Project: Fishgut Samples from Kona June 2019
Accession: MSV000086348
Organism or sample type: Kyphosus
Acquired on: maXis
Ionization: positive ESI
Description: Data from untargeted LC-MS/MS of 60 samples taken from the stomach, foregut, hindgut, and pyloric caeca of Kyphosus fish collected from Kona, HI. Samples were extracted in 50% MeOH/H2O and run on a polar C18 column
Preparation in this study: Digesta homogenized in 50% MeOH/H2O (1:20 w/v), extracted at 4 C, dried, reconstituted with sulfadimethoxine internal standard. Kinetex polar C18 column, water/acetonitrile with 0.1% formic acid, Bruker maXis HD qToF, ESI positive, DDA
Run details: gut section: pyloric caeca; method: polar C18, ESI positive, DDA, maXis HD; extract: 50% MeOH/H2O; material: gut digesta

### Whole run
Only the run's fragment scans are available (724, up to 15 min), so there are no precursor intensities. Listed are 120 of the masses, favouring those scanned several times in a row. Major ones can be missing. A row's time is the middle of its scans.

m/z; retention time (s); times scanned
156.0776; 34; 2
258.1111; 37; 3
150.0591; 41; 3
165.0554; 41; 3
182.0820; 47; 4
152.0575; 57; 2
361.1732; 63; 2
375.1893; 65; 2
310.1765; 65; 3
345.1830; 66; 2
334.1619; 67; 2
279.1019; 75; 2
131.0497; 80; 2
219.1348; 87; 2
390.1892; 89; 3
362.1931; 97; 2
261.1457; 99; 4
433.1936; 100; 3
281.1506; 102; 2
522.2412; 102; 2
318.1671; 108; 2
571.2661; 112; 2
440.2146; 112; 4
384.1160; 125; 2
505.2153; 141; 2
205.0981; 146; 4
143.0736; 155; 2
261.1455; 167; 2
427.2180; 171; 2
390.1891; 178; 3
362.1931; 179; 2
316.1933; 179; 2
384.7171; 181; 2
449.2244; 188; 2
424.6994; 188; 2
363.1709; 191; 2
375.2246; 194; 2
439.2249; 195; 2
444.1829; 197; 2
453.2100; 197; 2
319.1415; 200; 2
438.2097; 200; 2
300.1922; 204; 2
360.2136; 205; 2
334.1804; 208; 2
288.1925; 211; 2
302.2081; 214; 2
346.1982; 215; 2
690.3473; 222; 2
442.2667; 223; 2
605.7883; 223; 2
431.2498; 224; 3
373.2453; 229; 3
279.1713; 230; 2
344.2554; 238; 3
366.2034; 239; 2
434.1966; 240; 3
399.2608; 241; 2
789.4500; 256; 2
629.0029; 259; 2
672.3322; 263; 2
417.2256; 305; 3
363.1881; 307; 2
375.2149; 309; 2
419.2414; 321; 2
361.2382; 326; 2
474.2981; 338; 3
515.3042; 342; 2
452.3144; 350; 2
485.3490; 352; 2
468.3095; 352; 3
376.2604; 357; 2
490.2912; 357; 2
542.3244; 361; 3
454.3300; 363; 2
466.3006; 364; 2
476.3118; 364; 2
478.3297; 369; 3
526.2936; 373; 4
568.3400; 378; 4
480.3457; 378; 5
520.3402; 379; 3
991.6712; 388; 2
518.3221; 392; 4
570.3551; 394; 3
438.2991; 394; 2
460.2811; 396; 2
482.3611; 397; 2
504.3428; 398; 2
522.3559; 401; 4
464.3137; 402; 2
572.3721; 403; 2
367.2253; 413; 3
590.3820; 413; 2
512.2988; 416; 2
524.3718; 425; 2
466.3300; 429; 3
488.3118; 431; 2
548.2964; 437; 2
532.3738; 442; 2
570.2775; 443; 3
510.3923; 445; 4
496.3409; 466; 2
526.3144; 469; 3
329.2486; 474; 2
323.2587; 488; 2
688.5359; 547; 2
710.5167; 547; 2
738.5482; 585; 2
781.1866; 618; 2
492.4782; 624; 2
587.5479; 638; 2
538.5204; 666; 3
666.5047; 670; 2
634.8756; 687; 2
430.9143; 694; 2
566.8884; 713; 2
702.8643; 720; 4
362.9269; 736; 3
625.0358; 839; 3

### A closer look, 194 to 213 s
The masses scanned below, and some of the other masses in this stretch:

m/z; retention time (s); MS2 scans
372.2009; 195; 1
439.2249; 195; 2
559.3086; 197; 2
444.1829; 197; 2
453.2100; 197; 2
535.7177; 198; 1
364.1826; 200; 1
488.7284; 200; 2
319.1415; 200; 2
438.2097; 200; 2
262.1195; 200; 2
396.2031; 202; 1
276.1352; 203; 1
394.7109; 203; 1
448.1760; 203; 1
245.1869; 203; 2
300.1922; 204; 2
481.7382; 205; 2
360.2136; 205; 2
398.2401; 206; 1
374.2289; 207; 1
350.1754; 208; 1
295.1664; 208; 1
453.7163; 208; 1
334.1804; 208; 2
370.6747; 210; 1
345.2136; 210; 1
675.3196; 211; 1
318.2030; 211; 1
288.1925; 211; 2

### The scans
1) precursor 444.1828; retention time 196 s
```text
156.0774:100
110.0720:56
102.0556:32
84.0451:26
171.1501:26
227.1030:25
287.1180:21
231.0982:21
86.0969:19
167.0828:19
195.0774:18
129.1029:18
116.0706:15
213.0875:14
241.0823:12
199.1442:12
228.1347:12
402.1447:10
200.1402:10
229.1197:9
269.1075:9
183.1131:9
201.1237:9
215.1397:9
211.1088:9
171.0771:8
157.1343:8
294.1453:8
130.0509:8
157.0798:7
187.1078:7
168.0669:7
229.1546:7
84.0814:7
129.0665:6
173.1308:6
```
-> Small ions: 130.0509 C5H8NO3+, 116.0706 C5H10NO2+, 102.0556 C4H8NO2+, 86.0969 C5H12N+, 84.0814 C5H10N+, 84.0451 C4H6NO+. Often a marker: 86.0969 (leucine or isoleucine immonium), 84.0451 (glutamate or glutamine fragment); isomers are possible. Ranked ion formulas (unconfirmed): C15H30N3O12+ 0.23. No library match.

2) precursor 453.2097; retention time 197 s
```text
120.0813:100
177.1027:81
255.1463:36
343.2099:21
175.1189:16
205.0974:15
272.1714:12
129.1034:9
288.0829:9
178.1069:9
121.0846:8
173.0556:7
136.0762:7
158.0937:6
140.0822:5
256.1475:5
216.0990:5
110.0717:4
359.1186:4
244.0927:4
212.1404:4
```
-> Small ions: 173.0556 C6H9N2O4+. No confident formula. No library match.

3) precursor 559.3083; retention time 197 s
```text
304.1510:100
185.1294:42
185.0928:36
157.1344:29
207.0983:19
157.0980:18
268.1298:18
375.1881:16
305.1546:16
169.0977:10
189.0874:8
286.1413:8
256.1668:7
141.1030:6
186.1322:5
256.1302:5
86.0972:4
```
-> Ion C24H43N6O9+, likely [M+H]+ of C24H42N6O9; structure open.
Annotated peaks: 86.0972 C5H12N+; 141.1030 C7H13N2O+; 157.0980 C7H13N2O2+; 157.1344 C8H17N2O+; 169.0977 C8H13N2O2+; 185.0928 C8H13N2O3+; 185.1294 C9H17N2O2+; 189.0874 C7H13N2O4+; 207.0983 C7H15N2O5+; 256.1302 C11H18N3O4+; 256.1668 C12H22N3O3+; 268.1298 C12H18N3O4+; 286.1413 C12H20N3O5+; 304.1510 C12H22N3O6+

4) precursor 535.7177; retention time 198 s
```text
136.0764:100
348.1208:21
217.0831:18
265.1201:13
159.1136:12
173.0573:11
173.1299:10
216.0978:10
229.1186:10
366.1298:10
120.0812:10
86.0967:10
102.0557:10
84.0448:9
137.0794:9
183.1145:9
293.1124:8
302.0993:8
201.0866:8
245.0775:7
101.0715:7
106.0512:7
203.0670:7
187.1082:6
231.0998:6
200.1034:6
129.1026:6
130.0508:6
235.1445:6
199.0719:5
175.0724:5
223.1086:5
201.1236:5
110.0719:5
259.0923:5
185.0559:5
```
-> Small ions: 130.0508 C5H8NO3+, 102.0557 C4H8NO2+, 101.0715 C4H9N2O+, 86.0967 C5H12N+, 84.0448 C4H6NO+. No confident formula. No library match.

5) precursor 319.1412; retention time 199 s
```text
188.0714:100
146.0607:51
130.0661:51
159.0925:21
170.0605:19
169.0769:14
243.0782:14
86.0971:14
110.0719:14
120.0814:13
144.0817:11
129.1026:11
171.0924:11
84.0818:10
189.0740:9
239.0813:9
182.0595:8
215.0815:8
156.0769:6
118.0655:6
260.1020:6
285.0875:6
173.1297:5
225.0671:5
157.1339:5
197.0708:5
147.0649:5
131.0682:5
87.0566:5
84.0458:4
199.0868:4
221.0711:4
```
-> [M+H]+ of C15H18N4O4; probably Asn-Trp, NC(=O)CC(N)C(=O)NC(Cc1c[nH]c2ccccc12)C(=O)O or a near isomer. Likely class: Carboxylic acids and derivatives.
Annotated peaks: 84.0458 C4H6NO+; 84.0818 C5H10N+; 86.0971 C5H12N+; 87.0566 C3H7N2O+; 110.0719 C5H8N3+; 118.0655 C8H8N+; 130.0661 C9H8N+ (C6H11N3O4 lost); 144.0817 C10H10N+ (C5H9N3O4 lost); 146.0607 C9H8NO+ (C6H11N3O3 lost); 156.0769 C6H10N3O2+ (C9H9NO2 lost); 159.0925 C10H11N2+ (C5H8N2O4 lost); 169.0769 C11H9N2+ (C4H10N2O4 lost); 170.0605 C11H8NO+ (C4H11N3O3 lost); 171.0924 C11H11N2+ (C4H8N2O4 lost); 188.0714 C11H10NO2+ (C4H9N3O2 lost); 197.0708 C12H9N2O+ (C3H10N2O3 lost); 199.0868 C12H11N2O+ (C3H8N2O3 lost); 215.0815 C12H11N2O2+ (C3H8N2O2 lost); 221.0711 C14H9N2O+; 225.0671 C13H9N2O2+; 239.0813 C14H11N2O2+; 243.0782 C13H11N2O3+ (C2H8N2O lost)

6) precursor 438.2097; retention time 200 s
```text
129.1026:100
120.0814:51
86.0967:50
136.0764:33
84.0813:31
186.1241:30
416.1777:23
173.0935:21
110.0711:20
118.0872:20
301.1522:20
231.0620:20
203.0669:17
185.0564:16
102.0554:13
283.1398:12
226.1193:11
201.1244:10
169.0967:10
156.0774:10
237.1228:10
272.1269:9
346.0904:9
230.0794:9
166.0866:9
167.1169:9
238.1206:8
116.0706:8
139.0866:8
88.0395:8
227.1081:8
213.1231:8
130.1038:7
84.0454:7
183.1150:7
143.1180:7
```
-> Tentative composition C17H32N3O10+. The call may need more than this one scan.
Annotated peaks: 84.0454 C4H6NO+; 84.0813 C5H10N+; 86.0967 C5H12N+; 88.0395 C3H6NO2+; 102.0554 C4H8NO2+; 110.0711 C5H8N3+; 116.0706 C5H10NO2+; 118.0872 C5H12NO2+; 136.0764 C8H10NO+; 139.0866 C7H11N2O+; 143.1180 C7H15N2O+; 156.0774 C6H10N3O2+; 166.0866 C9H12NO2+; 169.0967 C8H13N2O2+; 173.0935 C7H13N2O3+; 183.1150 C9H15N2O2+; 185.0564 C7H9N2O4+; 186.1241 C8H16N3O2+; 201.1244 C9H17N2O3+; 203.0669 C7H11N2O5+; 213.1231 C10H17N2O3+; 226.1193 C10H16N3O3+; 227.1081 C15H15O2+; 230.0794 C8H12N3O5+; 231.0620 C8H11N2O6+; 238.1206 C11H16N3O3+; 283.1398 C11H23O8+ (C6H9N3O2 lost); 301.1522 C11H25O9+ (C6H7N3O lost)

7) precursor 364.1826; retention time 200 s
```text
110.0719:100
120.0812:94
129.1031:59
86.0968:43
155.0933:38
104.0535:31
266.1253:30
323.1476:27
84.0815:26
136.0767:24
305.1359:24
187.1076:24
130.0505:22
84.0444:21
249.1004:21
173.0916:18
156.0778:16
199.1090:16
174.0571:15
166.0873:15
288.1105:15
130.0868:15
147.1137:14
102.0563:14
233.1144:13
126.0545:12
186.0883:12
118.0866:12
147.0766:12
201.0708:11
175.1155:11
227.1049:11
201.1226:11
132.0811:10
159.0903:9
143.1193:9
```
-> Small ions: 147.0766 C5H11N2O3+, 130.0505 C5H8NO3+, 118.0866 C5H12NO2+, 102.0563 C4H8NO2+, 86.0968 C5H12N+, 84.0815 C5H10N+. Often a marker: 86.0968 (leucine or isoleucine immonium), 84.0815 (lysine or pipecolate immonium); isomers are possible. No confident formula. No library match.

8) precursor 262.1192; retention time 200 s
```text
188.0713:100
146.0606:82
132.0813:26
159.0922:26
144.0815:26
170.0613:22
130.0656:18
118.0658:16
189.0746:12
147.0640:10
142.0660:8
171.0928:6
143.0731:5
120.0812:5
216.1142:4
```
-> [M+H]+ of C13H15N3O3; probably Glycyl-tryptophan, NCC(=O)NC(Cc1c[nH]c2ccccc12)C(=O)O or a near isomer. Likely class: Carboxylic acids and derivatives.
Annotated peaks: 118.0658 C8H8N+ (C5H8N2O3 lost); 130.0656 C9H8N+ (C4H8N2O3 lost); 132.0813 C9H10N+ (C4H6N2O3 lost); 142.0660 C10H8N+ (C3H8N2O3 lost); 144.0815 C10H10N+ (C3H6N2O3 lost); 146.0606 C9H8NO+ (C4H8N2O2 lost); 159.0922 C10H11N2+ (C3H5NO3 lost); 170.0613 C11H8NO+ (C2H8N2O2 lost); 171.0928 C11H11N2+ (C2H5NO3 lost); 188.0713 C11H10NO2+ (C2H6N2O lost); 216.1142 C12H14N3O+ (CH2O2 lost)

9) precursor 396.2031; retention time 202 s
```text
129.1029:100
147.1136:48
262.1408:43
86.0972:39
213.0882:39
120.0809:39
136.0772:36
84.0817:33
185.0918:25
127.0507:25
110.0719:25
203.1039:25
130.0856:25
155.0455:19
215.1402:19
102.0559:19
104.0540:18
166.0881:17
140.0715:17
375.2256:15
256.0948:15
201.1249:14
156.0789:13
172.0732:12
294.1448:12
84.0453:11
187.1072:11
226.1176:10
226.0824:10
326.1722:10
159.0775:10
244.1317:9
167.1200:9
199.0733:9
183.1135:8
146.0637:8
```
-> Small ions: 167.1200 C9H15N2O+, 136.0772 C8H10NO+, 102.0559 C4H8NO2+, 86.0972 C5H12N+, 84.0817 C5H10N+, 84.0453 C4H6NO+. Often a marker: 136.0772 (tyrosine immonium), 86.0972 (leucine or isoleucine immonium), 84.0817 (lysine or pipecolate immonium); isomers are possible. No confident formula. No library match.

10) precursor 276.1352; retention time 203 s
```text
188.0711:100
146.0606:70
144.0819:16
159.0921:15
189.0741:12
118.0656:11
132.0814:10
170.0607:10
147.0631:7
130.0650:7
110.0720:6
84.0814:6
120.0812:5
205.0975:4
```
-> [M+H]+ of C14H17N3O3; probably Alanyl-tryptophan, CC(N)C(=O)NC(Cc1c[nH]c2ccccc12)C(=O)O or a near isomer. Likely class: Carboxylic acids and derivatives.
Annotated peaks: 84.0814 C5H10N+ (C9H8N2O3 lost); 110.0720 C5H8N3+ (C9H10O3 lost); 118.0656 C8H8N+ (C6H10N2O3 lost); 130.0650 C9H8N+ (C5H10N2O3 lost); 132.0814 C9H10N+ (C5H8N2O3 lost); 144.0819 C10H10N+ (C4H8N2O3 lost); 146.0606 C9H8NO+ (C5H10N2O2 lost); 159.0921 C10H11N2+ (C4H7NO3 lost); 170.0607 C11H8NO+ (C3H10N2O2 lost); 188.0711 C11H10NO2+ (C3H8N2O lost); 205.0975 C11H13N2O2+ (C3H5NO lost)

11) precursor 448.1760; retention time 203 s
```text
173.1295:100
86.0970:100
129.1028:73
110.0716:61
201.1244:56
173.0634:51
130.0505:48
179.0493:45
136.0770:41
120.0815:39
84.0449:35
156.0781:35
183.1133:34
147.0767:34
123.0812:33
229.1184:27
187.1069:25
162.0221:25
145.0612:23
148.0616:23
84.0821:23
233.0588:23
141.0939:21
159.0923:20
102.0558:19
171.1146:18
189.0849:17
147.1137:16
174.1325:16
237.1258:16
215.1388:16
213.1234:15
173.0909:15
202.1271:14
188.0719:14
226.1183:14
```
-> Small ions: 159.0923 C10H11N2+, 147.0767 C5H11N2O3+, 145.0612 C5H9N2O3+, 130.0505 C5H8NO3+, 102.0558 C4H8NO2+, 86.0970 C5H12N+, 84.0821 C5H10N+, 84.0449 C4H6NO+. Often a marker: 159.0923 (tryptophan immonium), 86.0970 (leucine or isoleucine immonium), 84.0821 (lysine or pipecolate immonium); isomers are possible. Ranked ion formulas (unconfirmed): C18H30N3O8S+ 0.12. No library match.

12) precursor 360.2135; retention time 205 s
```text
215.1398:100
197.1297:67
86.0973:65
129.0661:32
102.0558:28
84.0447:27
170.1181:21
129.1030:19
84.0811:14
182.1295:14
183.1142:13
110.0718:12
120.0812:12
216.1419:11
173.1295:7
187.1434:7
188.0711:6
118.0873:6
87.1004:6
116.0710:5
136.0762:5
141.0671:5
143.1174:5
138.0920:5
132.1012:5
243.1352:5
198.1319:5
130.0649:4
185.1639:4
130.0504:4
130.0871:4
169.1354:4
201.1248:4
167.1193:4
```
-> Tentatively Glu-Val-Leu, CC(C)CC(NC(=O)C(NC(=O)C(N)CCC(=O)O)C(C)C)C(=O)O or a related isomer (C16H29N3O6, [M+H]+).
Annotated peaks: 84.0447 C4H6NO+; 84.0811 C5H10N+; 86.0973 C5H12N+; 102.0558 C4H8NO2+; 110.0718 C5H8N3+; 116.0710 C5H10NO2+; 118.0873 C5H12NO2+; 129.0661 C5H9N2O2+; 130.0504 C5H8NO3+; 130.0649 C9H8N+; 130.0871 C6H12NO2+; 136.0762 C8H10NO+; 138.0920 C8H12NO+; 141.0671 C6H9N2O2+; 143.1174 C7H15N2O+; 167.1193 C9H15N2O+ (C7H15NO5 lost); 169.1354 C9H17N2O+ (C7H13NO5 lost); 170.1181 C9H16NO2+ (C7H14N2O4 lost); 173.1295 C8H17N2O2+ (C8H13NO4 lost); 182.1295 C9H16N3O+ (C7H14O5 lost); 183.1142 C9H15N2O2+ (C7H15NO4 lost); 188.0711 C11H10NO2+; 197.1297 C10H17N2O2+ (C6H13NO4 lost); 201.1248 C9H17N2O3+ (C7H13NO3 lost); 215.1398 C10H19N2O3+ (C6H11NO3 lost); 243.1352 C11H19N2O4+ (C5H11NO2 lost)
Ranked candidates for C16H29N3O6 [M+H]+: Glu-Val-Leu, CC(C)CC(NC(=O)C(NC(=O)C(N)CCC(=O)O)C(C)C)C(=O)O (11%); Glu-Leu-Val, CC(C)CC(NC(=O)C(N)CCC(=O)O)C(=O)NC(C(=O)O)C(C)C (9%); Glu-Val-Ile, CCC(C)C(NC(=O)C(NC(=O)C(N)CCC(=O)O)C(C)C)C(=O)O (4%); Glu-Ile-Val, CCC(C)C(NC(=O)C(N)CCC(=O)O)C(=O)NC(C(=O)O)C(C)C (4%); not listed (72%)

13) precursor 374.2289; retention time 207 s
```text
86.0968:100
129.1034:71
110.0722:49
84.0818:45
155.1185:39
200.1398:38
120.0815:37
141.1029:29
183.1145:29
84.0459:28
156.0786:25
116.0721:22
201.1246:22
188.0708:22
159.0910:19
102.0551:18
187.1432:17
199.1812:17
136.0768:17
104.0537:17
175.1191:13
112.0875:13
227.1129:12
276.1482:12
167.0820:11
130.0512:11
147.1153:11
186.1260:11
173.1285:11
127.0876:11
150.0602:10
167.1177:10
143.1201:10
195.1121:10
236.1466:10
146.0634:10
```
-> Ion C17H32N3O6+, likely [M+H]+ of C17H31N3O6; structure open. This scan alone may not settle the call.
Annotated peaks: 84.0459 C4H6NO+; 84.0818 C5H10N+; 86.0968 C5H12N+; 102.0551 C4H8NO2+; 110.0722 C5H8N3+; 112.0875 C5H10N3+; 116.0721 C5H10NO2+; 127.0876 C6H11N2O+; 130.0512 C5H8NO3+; 136.0768 C8H10NO+; 141.1029 C7H13N2O+; 155.1185 C8H15N2O+; 156.0786 C6H10N3O2+; 167.0820 C8H11N2O2+; 167.1177 C9H15N2O+; 173.1285 C8H17N2O2+; 183.1145 C9H15N2O2+ (C8H17NO4 lost); 188.0708 C11H10NO2+; 199.1812 C11H23N2O+ (C6H9NO5 lost); 200.1398 C9H18N3O2+ (C8H14O4 lost); 201.1246 C9H17N2O3+ (C8H15NO3 lost)

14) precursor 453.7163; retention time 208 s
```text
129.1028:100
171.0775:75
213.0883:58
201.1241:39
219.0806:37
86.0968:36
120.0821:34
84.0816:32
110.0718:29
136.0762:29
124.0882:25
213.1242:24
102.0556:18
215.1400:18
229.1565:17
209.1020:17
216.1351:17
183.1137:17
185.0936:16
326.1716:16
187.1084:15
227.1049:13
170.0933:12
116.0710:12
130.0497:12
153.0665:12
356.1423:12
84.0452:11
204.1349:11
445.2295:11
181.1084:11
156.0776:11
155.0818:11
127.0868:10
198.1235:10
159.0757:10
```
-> Small ions: 116.0710 C5H10NO2+, 102.0556 C4H8NO2+, 86.0968 C5H12N+, 84.0816 C5H10N+, 84.0452 C4H6NO+. Often a marker: 86.0968 (leucine or isoleucine immonium), 84.0816 (lysine or pipecolate immonium); isomers are possible. No confident formula. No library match.

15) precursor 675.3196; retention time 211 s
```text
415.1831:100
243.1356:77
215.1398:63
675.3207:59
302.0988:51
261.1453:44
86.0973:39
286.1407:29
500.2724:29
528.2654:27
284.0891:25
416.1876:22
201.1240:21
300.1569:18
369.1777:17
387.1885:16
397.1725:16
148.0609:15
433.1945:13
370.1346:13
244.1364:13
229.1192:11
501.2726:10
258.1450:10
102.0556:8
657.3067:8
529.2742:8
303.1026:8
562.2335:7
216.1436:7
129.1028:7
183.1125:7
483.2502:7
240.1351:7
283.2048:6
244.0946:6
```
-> Tentative composition C28H47N6O13+.
Annotated peaks: 86.0973 C5H12N+; 102.0556 C4H8NO2+; 148.0609 C5H10NO4+; 201.1240 C9H17N2O3+; 215.1398 C10H19N2O3+; 240.1351 C11H18N3O3+; 244.0946 C9H14N3O5+; 283.2048 C15H27N2O3+; 284.0891 C11H14N3O6+; 286.1407 C12H20N3O5+; 300.1569 C13H22N3O5+; 529.2742 C20H41N4O12+ (C8H6N2O lost); 675.3207 C28H47N6O13+ precursor
Ranked candidates for C28H46N6O13 [M+H]+: CCC(C)C(NC(=O)CN)C(=O)NC(CC(=O)O)C(=O)NC(CCC(=O)O)C(=O)NC(C(=O)NC(CCC(=O)O)C(=O)O)C(C)CC (in silico) (12%); not listed (88%)

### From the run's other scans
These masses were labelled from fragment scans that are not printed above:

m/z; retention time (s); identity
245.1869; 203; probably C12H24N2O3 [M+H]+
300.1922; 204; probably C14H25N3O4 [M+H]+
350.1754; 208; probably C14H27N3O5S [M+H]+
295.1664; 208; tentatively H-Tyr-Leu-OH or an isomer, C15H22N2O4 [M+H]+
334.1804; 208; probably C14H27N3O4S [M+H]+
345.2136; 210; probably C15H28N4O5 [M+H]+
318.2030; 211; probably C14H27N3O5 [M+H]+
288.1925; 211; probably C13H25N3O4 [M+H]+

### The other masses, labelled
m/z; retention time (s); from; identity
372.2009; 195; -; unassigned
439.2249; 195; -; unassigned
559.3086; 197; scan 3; probably C24H42N6O9 [M+H]+
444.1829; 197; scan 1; unassigned
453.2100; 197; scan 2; unassigned
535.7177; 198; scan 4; unassigned
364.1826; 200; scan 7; unassigned
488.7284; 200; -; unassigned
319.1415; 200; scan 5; likely Asn-Trp or an isomer, C15H18N4O4 [M+H]+
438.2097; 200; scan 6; tentatively C17H32N3O10+
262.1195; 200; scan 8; likely Glycyl-tryptophan or an isomer, C13H15N3O3 [M+H]+
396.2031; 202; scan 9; unassigned
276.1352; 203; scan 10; likely Alanyl-tryptophan or an isomer, C14H17N3O3 [M+H]+
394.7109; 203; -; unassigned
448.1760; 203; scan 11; unassigned
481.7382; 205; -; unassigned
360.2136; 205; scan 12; tentatively Glu-Val-Leu or an isomer, C16H29N3O6 [M+H]+
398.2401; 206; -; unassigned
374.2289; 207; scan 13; probably C17H31N3O6 [M+H]+
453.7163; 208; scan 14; unassigned
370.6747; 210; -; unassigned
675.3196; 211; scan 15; tentatively C28H47N6O13+